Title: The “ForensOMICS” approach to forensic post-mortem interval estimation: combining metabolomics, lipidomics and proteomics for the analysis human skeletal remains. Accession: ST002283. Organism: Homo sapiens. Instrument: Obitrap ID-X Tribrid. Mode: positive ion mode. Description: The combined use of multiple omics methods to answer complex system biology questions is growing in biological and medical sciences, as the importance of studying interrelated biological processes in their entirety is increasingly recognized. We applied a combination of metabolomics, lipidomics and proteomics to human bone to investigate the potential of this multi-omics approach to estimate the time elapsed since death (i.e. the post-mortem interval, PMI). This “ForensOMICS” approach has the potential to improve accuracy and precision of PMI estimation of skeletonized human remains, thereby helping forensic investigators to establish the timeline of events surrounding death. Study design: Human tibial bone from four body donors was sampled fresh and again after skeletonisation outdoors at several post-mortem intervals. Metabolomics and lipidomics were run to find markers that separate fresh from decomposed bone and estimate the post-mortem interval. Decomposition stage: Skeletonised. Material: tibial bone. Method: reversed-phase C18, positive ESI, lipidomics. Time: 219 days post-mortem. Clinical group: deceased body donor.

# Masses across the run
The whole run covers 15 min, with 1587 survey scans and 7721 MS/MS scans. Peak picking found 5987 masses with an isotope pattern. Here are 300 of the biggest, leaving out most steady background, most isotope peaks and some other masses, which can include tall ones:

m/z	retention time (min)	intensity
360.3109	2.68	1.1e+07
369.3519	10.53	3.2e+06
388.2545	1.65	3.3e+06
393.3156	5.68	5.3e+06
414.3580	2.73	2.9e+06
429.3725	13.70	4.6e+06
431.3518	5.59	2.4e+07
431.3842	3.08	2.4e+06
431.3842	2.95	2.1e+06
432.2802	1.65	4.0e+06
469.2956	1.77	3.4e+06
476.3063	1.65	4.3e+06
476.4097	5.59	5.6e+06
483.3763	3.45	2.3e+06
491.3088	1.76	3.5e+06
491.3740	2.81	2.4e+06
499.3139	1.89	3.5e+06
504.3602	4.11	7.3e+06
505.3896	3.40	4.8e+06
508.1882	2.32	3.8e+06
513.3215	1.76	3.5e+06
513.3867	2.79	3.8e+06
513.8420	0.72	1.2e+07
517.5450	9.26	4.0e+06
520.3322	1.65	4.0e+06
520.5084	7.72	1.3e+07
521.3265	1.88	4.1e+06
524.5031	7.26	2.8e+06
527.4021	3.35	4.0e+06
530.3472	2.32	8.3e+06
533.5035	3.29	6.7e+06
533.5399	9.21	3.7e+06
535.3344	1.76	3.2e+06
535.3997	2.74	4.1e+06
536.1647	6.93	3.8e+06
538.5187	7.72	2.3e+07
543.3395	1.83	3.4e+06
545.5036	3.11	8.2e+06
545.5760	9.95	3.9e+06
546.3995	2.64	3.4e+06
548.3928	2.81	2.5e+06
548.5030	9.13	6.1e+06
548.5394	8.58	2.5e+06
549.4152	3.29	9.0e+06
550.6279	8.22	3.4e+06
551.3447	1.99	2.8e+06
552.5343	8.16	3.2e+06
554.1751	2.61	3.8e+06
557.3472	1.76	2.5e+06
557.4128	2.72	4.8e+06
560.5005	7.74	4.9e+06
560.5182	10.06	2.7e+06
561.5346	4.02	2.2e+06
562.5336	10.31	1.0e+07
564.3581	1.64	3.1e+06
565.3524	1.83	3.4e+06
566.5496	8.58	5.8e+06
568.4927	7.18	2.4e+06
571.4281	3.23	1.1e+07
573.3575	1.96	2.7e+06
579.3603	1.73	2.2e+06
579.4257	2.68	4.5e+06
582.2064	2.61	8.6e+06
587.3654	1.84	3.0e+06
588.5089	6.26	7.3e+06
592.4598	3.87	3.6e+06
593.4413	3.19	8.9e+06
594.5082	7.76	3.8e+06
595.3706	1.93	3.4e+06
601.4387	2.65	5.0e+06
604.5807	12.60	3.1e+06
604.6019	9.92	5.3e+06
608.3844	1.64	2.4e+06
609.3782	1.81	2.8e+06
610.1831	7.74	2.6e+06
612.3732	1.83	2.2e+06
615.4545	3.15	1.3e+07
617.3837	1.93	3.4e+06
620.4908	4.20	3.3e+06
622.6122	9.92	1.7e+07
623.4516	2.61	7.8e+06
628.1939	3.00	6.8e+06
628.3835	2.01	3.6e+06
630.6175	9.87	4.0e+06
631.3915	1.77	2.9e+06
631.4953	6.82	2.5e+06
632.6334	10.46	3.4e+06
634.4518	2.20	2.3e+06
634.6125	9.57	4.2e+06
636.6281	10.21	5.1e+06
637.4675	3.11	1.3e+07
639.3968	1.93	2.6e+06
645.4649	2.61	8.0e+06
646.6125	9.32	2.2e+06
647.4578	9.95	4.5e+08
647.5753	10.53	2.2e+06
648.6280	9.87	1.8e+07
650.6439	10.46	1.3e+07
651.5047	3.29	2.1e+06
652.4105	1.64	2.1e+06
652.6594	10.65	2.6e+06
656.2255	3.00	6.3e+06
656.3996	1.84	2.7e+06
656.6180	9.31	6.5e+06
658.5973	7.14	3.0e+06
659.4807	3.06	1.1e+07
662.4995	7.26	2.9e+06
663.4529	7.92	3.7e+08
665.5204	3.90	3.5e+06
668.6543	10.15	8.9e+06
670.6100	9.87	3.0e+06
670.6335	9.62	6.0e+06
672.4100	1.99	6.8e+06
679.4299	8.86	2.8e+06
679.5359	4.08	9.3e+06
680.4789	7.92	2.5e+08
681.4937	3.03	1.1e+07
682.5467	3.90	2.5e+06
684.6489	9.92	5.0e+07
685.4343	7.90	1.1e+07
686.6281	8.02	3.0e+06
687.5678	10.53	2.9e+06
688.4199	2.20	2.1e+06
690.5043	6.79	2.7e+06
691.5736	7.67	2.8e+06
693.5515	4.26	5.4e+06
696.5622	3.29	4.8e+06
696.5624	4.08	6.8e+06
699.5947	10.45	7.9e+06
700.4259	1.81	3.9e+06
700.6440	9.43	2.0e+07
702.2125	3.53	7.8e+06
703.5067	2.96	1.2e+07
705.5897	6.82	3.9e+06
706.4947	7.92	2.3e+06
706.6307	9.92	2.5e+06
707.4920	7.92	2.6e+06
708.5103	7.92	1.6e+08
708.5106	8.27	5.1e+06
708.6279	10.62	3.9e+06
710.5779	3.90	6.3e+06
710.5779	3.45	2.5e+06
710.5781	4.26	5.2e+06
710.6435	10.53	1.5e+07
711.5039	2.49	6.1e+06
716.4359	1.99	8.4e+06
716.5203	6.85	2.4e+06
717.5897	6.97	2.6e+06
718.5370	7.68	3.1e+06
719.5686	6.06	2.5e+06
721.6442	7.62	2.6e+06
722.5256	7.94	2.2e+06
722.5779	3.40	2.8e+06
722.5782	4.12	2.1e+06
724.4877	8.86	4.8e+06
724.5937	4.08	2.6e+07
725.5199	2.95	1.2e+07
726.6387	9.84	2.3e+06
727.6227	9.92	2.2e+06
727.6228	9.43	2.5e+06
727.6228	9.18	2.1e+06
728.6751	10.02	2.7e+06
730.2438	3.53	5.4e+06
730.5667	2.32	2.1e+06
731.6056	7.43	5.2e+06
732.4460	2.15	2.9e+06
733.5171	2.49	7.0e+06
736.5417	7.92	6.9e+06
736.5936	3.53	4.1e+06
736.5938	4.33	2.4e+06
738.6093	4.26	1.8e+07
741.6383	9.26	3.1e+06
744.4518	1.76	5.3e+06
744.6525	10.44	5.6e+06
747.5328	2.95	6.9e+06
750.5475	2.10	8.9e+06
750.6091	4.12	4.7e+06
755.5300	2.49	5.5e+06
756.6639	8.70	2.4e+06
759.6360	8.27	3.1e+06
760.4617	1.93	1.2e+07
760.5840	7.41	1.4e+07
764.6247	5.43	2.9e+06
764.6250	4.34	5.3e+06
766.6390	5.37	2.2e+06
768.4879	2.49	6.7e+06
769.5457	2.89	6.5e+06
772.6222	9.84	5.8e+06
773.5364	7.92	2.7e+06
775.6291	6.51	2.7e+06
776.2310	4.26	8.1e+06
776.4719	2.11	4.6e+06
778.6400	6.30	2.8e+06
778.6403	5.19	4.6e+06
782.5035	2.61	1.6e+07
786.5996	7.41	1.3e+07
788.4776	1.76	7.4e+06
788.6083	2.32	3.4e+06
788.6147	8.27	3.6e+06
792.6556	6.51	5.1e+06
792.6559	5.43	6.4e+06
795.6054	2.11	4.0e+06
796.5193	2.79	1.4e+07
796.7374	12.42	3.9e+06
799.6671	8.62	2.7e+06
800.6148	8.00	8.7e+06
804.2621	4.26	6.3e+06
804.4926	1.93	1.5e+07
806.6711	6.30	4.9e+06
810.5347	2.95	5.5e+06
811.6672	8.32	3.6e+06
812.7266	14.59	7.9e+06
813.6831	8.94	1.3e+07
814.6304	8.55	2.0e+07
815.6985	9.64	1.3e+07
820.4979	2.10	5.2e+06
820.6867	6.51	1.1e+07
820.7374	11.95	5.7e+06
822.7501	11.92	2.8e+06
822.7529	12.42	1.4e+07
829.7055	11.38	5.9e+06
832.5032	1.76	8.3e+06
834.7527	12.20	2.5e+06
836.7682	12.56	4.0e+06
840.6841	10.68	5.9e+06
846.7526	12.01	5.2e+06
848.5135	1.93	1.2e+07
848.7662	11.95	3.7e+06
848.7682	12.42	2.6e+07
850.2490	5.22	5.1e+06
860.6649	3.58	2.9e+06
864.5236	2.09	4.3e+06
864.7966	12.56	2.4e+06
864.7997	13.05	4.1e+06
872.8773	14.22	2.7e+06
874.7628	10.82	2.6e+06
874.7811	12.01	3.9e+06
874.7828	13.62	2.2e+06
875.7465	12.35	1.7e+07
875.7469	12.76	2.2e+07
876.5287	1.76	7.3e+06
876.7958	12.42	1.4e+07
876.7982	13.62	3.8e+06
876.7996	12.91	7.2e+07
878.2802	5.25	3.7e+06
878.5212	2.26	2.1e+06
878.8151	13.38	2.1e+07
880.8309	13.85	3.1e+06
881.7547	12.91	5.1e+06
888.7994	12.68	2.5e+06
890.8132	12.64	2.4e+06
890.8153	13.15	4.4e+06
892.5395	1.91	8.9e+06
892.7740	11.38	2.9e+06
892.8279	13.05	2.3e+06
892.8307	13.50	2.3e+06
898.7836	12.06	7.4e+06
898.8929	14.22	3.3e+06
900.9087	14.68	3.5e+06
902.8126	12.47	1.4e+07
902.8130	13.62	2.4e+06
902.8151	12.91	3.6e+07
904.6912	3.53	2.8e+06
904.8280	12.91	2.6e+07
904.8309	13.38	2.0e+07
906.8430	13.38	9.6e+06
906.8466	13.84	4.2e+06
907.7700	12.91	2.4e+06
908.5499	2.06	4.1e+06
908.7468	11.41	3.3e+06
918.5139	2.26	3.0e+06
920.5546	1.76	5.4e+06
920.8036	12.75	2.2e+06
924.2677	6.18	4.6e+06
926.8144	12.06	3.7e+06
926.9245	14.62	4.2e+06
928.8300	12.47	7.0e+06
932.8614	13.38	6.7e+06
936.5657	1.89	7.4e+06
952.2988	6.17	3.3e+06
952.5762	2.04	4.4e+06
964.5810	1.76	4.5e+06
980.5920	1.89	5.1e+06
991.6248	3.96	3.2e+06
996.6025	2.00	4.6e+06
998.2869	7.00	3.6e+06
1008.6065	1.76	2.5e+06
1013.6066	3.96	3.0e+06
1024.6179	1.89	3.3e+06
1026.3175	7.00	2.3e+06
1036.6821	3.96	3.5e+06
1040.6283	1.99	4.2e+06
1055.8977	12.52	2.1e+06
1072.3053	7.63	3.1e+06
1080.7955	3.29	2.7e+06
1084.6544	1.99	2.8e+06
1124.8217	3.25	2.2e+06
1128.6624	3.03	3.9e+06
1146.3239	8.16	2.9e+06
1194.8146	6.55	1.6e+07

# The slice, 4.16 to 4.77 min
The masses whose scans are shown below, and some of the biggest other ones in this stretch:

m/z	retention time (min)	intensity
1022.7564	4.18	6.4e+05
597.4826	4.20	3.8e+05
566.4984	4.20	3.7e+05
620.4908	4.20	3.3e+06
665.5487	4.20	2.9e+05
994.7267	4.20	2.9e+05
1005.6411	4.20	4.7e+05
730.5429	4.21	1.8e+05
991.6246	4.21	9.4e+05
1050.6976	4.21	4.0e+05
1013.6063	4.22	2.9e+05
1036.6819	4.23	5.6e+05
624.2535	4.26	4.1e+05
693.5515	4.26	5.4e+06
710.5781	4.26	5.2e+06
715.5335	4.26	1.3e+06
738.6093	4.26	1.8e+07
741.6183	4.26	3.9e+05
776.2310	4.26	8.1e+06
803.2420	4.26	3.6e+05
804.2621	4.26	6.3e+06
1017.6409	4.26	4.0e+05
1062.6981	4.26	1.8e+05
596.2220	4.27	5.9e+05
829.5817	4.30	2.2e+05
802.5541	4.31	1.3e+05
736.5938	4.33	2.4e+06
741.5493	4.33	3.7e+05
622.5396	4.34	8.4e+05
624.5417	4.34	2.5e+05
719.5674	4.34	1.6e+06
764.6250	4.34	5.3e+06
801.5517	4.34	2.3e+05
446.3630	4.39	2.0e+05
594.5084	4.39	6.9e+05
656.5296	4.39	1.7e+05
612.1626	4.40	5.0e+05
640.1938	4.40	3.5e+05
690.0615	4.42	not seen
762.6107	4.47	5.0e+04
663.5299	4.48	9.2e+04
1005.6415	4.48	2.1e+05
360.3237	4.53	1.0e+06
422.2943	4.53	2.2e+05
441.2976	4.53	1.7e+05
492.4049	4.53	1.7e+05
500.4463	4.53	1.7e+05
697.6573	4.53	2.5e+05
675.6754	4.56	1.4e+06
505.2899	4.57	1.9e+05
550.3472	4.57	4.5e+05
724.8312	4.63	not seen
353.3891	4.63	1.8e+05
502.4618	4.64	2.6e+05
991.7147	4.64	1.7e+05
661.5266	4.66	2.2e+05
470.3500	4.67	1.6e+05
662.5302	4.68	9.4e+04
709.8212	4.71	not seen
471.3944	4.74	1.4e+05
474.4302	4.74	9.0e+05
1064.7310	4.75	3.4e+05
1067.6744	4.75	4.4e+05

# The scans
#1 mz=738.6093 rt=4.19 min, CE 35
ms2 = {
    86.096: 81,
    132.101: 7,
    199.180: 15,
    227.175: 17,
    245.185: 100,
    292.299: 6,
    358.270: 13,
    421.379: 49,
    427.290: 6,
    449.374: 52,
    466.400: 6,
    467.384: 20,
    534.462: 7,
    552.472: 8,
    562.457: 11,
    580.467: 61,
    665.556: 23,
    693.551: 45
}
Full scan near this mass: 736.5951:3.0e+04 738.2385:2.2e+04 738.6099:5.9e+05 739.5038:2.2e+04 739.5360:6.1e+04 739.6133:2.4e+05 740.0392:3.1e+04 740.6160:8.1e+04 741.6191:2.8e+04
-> Neutral losses: C2H7N to 693.551. Low-mass fragments fit 132.101 C6H14NO2+, 86.096 C5H12N+. Commonly read as 86.096 (leucine or isoleucine immonium), though other structures fit. No formula scored well. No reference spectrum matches.

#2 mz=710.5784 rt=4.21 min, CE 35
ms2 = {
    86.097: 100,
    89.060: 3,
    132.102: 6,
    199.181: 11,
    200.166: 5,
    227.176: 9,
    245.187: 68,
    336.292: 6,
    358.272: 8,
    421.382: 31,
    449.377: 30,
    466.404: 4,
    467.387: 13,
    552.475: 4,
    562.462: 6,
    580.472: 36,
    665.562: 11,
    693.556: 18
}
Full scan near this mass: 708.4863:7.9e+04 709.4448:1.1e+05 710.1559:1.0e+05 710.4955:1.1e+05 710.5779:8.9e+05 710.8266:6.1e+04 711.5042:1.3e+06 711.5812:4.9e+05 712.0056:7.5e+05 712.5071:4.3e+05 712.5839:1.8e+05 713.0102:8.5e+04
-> C39H76N5O6+; most likely C39H72N4O6 as [M+NH4]+. No structure assigned. Another ion of the same compound would help confirm this. Confidence 0.83.
Peak formulas, by exact mass:
  86.097 C5H12N+
  132.102 C6H14NO2+
  245.187 C15H23N3+•
  358.272 C23H36NO2+

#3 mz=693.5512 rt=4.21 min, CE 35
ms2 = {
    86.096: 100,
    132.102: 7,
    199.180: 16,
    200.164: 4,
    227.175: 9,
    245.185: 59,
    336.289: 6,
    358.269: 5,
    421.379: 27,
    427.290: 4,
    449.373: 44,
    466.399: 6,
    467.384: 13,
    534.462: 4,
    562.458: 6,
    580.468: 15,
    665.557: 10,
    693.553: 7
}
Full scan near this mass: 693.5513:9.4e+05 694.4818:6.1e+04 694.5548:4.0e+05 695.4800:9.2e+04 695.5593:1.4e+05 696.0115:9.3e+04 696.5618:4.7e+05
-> Appears at about the same time as scan 2, and together they fit one molecule, C39H72N4O6, as [M+NH4]+ there and [M+H]+ here. So this ion is probably C39H73N4O6+.
Peak formulas, by exact mass:
  86.096 C5H12N+
  132.102 C6H14NO2+
  199.180 C11H23N2O+
  200.164 C11H22NO2+
  227.175 C12H23N2O2+
  245.185 C12H25N2O3+
  336.289 C21H38NO2+
  358.269 C18H36N3O4+
  421.379 C26H49N2O2+
  449.373 C27H49N2O3+
  466.399 C27H52N3O3+
  467.384 C27H51N2O4+
  534.462 C32H60N3O3+
  580.468 C33H62N3O5+
  665.557 C38H73N4O5+ (loss of CO)
  693.553 C39H73N4O6+ (precursor)

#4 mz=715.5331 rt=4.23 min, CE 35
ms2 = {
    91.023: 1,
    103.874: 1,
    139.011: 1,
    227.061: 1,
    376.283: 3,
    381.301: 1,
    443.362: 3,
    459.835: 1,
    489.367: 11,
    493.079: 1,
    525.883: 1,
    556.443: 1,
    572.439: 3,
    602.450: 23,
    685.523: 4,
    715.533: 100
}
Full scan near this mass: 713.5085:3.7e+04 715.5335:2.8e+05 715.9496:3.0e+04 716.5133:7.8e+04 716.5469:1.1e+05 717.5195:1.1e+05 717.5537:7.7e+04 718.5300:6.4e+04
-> Elutes with scan 2, and the two masses fit one molecule, C39H72N4O6, as [M+NH4]+ there and [M+Na]+ here. So this ion is probably C39H72N4NaO6+.
Peak formulas, by exact mass:
  139.011 C3H4N2NaO3+
  376.283 C23H38NO3+
  381.301 C24H37N4+
  443.362 C28H47N2O2+
  556.443 C32H59N3NaO3+
  685.523 C38H70N4NaO5+ (loss of CH2O)
  715.533 C39H72N4NaO6+ (precursor)

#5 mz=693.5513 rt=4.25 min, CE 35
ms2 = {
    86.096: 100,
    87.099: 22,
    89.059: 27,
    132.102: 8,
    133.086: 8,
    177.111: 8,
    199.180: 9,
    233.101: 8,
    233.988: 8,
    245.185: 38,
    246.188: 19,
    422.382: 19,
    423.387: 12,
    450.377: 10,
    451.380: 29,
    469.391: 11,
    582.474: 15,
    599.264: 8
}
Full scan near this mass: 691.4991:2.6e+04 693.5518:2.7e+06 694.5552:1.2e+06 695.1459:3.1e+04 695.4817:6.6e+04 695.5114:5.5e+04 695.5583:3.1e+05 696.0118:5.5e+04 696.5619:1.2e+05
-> Comes out with scan 2, and the two masses fit one molecule, C39H72N4O6, as [M+NH4]+ there and [M+H]+ here. That would make the ion C39H73N4O6+.
Peak formulas, by exact mass:
  86.096 C5H12N+
  132.102 C6H14NO2+
  199.180 C11H23N2O+
  233.101 C10H17O6+
  245.185 C12H25N2O3+
  450.377 C24H52NO6+
  469.391 C31H51NO2+•
  582.474 C37H62N2O3+•

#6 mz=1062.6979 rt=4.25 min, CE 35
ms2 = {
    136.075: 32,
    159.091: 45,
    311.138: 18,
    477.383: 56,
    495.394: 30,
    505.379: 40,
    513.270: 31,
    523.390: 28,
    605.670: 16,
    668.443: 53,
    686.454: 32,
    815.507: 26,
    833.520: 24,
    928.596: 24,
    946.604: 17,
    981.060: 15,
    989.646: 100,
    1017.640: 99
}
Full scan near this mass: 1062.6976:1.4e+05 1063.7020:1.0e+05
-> Neutral losses: C2H7N to 1017.640. Low-mass fragments fit 159.091 C10H11N2+, 136.075 C8H10NO+. Commonly read as 159.091 (tryptophan immonium), 136.075 (tyrosine immonium), though other structures fit. No formula scored well. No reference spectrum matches.

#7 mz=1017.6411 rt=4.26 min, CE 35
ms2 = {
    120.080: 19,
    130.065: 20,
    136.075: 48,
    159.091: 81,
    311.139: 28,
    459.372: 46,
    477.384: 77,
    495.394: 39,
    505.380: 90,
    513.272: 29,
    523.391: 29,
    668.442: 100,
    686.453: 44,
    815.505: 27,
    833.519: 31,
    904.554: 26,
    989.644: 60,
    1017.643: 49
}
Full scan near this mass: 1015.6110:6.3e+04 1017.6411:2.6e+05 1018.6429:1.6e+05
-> Neutral losses: CO to 989.644. Low-mass fragments fit 159.091 C10H11N2+, 136.075 C8H10NO+, 130.065 C9H8N+, 120.080 C8H10N+. Commonly read as 159.091 (tryptophan immonium), 136.075 (tyrosine immonium), 130.065 (indole methylene), though other structures fit. No formula scored well. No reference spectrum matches.

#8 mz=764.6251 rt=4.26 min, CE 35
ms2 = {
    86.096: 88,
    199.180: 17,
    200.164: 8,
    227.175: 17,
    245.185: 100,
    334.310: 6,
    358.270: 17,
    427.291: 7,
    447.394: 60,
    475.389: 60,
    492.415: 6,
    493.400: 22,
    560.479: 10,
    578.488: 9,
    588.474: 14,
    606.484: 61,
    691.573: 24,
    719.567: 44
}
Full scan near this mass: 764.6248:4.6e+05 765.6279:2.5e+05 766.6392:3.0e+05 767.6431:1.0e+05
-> Neutral losses: C2H7N to 719.567. Low-mass fragments fit 86.096 C5H12N+. Commonly read as 86.096 (leucine or isoleucine immonium), though other structures fit. No formula scored well. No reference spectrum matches.

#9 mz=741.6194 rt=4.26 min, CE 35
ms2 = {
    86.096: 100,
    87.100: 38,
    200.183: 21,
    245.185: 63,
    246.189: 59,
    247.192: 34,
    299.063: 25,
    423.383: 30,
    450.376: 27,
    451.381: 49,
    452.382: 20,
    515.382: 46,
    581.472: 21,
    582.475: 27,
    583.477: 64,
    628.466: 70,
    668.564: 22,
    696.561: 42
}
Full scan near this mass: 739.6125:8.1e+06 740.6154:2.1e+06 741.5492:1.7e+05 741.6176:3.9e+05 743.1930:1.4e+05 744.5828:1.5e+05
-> Neutral losses: C2H7N to 696.561. Low-mass fragments fit 86.096 C5H12N+. Commonly read as 86.096 (leucine or isoleucine immonium), though other structures fit. No formula scored well. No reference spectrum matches.

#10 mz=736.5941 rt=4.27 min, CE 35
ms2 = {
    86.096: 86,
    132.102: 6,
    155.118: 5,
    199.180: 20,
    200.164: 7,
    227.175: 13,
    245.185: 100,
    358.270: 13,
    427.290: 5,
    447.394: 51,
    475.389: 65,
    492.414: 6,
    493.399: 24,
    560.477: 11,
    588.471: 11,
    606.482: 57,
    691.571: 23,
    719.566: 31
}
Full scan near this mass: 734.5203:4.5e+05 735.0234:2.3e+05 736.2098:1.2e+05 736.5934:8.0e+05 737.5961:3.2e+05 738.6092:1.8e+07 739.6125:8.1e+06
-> Neutral losses: NH3 to 719.566, CH3NO to 691.571. Low-mass fragments fit 155.118 C8H15N2O+, 132.102 C6H14NO2+, 86.096 C5H12N+. Commonly read as 86.096 (leucine or isoleucine immonium), though other structures fit. Formula candidates: C41H78N5O6+ 0.15. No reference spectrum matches.

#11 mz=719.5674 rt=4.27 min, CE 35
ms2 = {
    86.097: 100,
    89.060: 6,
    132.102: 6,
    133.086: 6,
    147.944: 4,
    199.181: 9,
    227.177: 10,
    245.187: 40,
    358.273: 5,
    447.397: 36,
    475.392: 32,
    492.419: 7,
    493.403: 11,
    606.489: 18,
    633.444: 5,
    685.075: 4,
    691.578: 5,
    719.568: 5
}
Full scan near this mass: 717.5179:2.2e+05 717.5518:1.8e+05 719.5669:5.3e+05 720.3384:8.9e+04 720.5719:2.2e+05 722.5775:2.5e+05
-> Low-mass fragments fit 89.060 C4H9O2+, 86.097 C5H12N+. Commonly read as 86.097 (leucine or isoleucine immonium), though other structures fit. No formula scored well. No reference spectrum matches.

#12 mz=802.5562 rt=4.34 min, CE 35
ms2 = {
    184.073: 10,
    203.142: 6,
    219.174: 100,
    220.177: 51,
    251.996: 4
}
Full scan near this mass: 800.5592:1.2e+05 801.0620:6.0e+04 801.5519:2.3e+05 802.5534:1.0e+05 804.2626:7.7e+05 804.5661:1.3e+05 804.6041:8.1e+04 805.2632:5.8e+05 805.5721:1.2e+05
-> Tentatively Irganox 3114, CC(C)(C)c1cc(Cn2c(=O)n(Cc3cc(C(C)(C)C)c(O)c(C(C)(C)C)c3)c(=O)n(Cc3cc(C(C)(C)C)c(O)c(C(C)(C)C)c3)c2=O)cc(C(C)(C)C)c1O or a related isomer (C48H69N3O6, [M+NH4]+). The selected precursor is its M+1 isotope peak. Confidence 0.60.

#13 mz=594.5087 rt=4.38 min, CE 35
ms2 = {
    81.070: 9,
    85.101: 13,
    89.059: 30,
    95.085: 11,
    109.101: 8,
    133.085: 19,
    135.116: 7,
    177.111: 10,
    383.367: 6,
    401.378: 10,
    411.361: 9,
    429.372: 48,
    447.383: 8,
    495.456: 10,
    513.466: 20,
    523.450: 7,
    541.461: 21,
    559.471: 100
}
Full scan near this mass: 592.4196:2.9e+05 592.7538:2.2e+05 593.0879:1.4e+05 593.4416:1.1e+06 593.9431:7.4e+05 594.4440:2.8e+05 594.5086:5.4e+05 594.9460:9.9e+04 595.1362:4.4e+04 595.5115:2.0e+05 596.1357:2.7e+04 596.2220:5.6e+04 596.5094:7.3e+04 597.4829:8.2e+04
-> C36H68NO5+; most likely C36H64O5 as [M+NH4]+. No structure assigned. Confidence 0.91.
Peak formulas, by exact mass:
  81.070 C6H9+
  85.101 C6H13+
  95.085 C7H11+
  109.101 C8H13+
  135.116 C10H15+
  401.378 C28H49O+
  447.383 C29H51O3+
  495.456 C35H59O+
  513.466 C35H61O2+
  523.450 C36H59O2+
  541.461 C36H61O3+ (loss of 2 H2O + NH3)
  559.471 C36H63O4+ (loss of H2O + NH3)

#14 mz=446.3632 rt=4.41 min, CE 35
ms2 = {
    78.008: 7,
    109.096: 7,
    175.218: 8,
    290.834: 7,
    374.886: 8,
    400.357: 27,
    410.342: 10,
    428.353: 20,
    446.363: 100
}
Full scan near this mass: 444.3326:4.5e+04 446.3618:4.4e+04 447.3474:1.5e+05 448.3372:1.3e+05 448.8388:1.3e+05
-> Best ion formula, uncertain: C28H48NO3+. This scan alone may not settle the call.

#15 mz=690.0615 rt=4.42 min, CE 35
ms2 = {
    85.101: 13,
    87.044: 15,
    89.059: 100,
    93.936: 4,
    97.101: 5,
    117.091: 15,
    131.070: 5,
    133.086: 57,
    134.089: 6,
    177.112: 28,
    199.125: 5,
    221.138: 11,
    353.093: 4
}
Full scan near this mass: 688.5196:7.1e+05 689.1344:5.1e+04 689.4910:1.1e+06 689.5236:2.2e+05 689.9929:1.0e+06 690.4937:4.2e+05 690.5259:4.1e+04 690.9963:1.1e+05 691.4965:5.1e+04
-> Formula candidates: C21H24NO25+ 0.75. If C21H24NO25+: peaks explained: 177.112 C8H17O4+, 131.070 C6H11O3+, 117.091 C6H13O2+, 97.101 C7H13+, 89.059 C4H9O2+, 87.044 C4H7O2+, 85.101 C6H13+. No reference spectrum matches.

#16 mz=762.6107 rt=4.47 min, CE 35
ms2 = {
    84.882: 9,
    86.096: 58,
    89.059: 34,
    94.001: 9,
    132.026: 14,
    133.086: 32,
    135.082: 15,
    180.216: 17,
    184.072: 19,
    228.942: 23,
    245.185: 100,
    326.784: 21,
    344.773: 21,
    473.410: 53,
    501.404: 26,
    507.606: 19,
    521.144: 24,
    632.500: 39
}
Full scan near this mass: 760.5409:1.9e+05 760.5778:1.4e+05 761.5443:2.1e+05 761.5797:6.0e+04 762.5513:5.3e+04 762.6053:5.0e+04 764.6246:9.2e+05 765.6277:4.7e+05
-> Low-mass fragments fit 89.059 C4H9O2+, 86.096 C5H12N+. Commonly read as 89.059 (polyethylene glycol unit), though other structures fit. No formula scored well. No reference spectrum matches. The spectrum may be mixed.

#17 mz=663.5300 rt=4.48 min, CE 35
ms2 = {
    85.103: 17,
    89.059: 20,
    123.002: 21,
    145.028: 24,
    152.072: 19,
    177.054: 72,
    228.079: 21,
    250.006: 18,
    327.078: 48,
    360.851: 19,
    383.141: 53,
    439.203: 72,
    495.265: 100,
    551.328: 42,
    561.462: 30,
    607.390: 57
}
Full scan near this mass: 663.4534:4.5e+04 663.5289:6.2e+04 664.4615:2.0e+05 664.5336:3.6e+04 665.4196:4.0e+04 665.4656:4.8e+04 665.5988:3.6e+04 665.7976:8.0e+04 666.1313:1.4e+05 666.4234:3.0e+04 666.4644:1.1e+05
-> Best ion formula, uncertain: C36H74N2O6P+. The selected precursor is its M+2 isotope peak.

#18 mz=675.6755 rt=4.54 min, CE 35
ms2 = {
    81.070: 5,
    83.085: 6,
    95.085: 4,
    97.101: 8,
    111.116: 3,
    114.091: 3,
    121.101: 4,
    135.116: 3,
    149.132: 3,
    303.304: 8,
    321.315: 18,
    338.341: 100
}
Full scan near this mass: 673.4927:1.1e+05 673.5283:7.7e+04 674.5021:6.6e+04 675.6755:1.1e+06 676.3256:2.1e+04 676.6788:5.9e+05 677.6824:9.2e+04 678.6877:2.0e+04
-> The ion is C44H87N2O2+. Confidence 0.98.
Peak formulas, by exact mass:
  81.070 C6H9+
  83.085 C6H11+
  97.101 C7H13+
  303.304 C22H39+
  321.315 C22H41O+
  338.341 C22H44NO+

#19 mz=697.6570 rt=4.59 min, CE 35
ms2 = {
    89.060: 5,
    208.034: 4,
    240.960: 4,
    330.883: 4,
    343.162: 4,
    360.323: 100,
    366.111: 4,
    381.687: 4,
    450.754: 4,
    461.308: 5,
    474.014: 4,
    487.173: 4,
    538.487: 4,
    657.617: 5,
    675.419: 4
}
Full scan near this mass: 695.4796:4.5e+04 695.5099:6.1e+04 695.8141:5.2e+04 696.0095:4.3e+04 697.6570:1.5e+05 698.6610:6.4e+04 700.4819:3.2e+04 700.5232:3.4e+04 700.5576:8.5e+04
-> The ion is C44H86N2NaO2+. Another ion of the same compound would help confirm this. Confidence 0.97.
Peak formulas, by exact mass:
  360.323 C22H43NNaO+

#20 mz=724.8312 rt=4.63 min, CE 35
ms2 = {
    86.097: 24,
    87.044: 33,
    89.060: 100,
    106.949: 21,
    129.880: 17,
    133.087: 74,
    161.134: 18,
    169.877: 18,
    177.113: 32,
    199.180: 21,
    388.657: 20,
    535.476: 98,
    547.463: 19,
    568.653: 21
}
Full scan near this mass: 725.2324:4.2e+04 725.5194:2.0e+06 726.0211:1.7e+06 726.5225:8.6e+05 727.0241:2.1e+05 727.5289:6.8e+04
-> Low-mass fragments fit 89.060 C4H9O2+, 87.044 C4H7O2+, 86.097 C5H12N+. Commonly read as 89.060 (polyethylene glycol unit), 86.097 (leucine or isoleucine immonium), though other structures fit. No formula scored well. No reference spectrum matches.

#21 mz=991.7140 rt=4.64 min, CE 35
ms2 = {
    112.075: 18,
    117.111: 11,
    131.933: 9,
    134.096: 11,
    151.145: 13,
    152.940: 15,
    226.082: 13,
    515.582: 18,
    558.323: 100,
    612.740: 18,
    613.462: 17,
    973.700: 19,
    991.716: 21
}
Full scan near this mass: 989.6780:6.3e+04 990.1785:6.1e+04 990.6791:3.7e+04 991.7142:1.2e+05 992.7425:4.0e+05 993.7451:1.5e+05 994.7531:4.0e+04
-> Neutral losses: H2O to 973.700. Low-mass fragments fit 134.096 C9H12N+, 112.075 C6H10NO+. No formula scored well. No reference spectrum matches.

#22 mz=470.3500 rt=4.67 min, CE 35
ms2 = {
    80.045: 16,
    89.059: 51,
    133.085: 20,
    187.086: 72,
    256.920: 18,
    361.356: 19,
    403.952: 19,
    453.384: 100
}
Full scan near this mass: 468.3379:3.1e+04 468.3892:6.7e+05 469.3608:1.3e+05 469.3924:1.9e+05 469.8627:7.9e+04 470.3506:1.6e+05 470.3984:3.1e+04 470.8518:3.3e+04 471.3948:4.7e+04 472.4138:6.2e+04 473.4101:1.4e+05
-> Low-mass fragments fit 89.059 C4H9O2+. Commonly read as 89.059 (polyethylene glycol unit), though other structures fit. No formula scored well. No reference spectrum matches.

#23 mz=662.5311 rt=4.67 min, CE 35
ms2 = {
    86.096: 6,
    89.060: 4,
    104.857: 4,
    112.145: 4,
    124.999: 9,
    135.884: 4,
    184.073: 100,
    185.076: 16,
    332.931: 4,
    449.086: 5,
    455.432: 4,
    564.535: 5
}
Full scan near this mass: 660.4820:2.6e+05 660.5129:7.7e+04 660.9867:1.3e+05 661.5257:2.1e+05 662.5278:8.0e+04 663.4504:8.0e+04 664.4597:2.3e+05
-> [M+H]+ of SM 31:1;O2, C36H73N2O6P. The selected precursor is its M+1 isotope peak. Confidence 0.91.

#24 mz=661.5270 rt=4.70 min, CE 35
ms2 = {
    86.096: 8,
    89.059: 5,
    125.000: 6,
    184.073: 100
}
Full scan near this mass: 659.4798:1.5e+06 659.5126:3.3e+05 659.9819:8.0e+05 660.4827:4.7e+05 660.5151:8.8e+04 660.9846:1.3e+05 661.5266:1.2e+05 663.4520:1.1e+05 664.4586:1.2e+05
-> C36H74N2O6P+; most likely C36H73N2O6P as [M+H]+. No structure assigned. Confidence 0.98.
Peak formulas, by exact mass:
  86.096 C5H12N+
  125.000 C2H6O4P+
  184.073 C5H15NO4P+

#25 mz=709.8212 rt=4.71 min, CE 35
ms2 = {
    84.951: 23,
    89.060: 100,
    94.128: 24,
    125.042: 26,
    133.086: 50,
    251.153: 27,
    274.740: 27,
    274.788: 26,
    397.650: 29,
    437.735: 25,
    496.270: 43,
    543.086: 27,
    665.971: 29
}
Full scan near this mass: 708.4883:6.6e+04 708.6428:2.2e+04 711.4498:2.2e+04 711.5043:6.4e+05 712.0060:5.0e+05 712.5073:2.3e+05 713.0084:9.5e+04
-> Low-mass fragments fit 89.060 C4H9O2+. Commonly read as 89.060 (polyethylene glycol unit), though other structures fit. No formula scored well. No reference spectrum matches.

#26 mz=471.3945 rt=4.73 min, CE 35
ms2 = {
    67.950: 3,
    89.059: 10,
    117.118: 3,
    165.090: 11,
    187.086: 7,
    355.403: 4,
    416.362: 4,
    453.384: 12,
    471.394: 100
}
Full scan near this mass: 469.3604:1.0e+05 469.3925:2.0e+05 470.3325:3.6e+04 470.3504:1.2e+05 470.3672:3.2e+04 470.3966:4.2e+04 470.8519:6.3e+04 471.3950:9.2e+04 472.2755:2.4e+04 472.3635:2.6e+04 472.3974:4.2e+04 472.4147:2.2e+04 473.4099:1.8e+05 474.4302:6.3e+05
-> Formula C30H50N2O2 ([M+H]+), rings plus double bonds: 7. No structure assigned.
Peak formulas, by exact mass:
  165.090 C10H13O2+
  187.086 C11H11N2O+
  416.362 C28H48O2+•
  453.384 C30H49N2O+ (loss of H2O)
  471.394 C30H51N2O2+ (precursor)

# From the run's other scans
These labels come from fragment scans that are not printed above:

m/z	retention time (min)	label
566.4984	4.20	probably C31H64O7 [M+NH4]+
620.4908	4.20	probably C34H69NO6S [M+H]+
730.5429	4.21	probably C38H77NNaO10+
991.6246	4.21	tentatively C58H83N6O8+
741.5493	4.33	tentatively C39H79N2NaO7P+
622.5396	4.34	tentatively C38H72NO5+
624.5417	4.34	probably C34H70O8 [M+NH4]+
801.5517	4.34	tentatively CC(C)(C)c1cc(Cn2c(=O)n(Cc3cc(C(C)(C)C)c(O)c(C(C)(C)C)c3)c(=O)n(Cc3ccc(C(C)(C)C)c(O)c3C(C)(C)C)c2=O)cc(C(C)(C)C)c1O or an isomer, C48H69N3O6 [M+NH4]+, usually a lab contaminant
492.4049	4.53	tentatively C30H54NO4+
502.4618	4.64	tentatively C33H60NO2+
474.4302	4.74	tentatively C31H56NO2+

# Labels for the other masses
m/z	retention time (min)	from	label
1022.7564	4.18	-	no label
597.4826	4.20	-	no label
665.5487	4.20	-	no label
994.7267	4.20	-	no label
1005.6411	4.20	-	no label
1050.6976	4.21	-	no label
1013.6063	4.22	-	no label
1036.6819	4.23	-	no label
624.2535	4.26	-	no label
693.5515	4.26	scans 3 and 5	probably C39H72N4O6 [M+H]+
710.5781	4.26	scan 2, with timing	probably [M+NH4]+ of the molecule that gives 693.5515 (C39H72N4O6)
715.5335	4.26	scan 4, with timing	probably [M+Na]+ of the molecule that gives 693.5515 (C39H72N4O6)
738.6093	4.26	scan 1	no label
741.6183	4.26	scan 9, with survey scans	probably an isotope peak of 738.6093
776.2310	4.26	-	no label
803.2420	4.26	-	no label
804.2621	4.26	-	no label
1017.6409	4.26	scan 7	no label
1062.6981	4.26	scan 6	no label
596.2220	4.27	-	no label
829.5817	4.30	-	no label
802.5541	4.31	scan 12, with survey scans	probably an isotope peak of 801.5517
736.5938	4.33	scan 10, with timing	probably [M+NH4]+ of the molecule that gives 741.5493 (tentatively C39H79N2O7P)
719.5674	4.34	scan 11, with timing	probably [M+H]+ of the molecule that gives 741.5493 (tentatively C39H79N2O7P)
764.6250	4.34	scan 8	no label
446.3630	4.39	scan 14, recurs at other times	tentatively C28H48NO3+ (perhaps background, or a peak's tail)
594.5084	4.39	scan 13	probably C36H64O5 [M+NH4]+
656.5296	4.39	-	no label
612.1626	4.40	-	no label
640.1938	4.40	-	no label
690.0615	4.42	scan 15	no label
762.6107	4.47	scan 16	no label
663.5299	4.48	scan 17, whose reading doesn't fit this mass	no label
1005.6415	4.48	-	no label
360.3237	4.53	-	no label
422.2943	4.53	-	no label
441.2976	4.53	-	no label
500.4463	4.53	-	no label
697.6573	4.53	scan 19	probably C44H86N2NaO2+
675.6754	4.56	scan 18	C44H87N2O2+
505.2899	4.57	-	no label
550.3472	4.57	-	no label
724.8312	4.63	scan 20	no label
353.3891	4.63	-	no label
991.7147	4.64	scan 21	no label
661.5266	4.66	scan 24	probably C36H73N2O6P [M+H]+
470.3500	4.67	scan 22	no label
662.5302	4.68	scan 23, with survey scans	probably an isotope peak of 661.5266
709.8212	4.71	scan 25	no label
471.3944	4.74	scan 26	probably C30H50N2O2 [M+H]+
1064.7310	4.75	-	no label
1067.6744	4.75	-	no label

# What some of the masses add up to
- At 4.26 min, 3 masses probably come from one molecule, C39H72N4O6: 693.5515 [M+H]+, 715.5335 [M+Na]+ and 710.5781 [M+NH4]+.
- At 4.33 min, 3 masses probably come from one molecule, C39H79N2O7P: 741.5493 [M+Na]+, 719.5674 [M+H]+ and 736.5938 [M+NH4]+.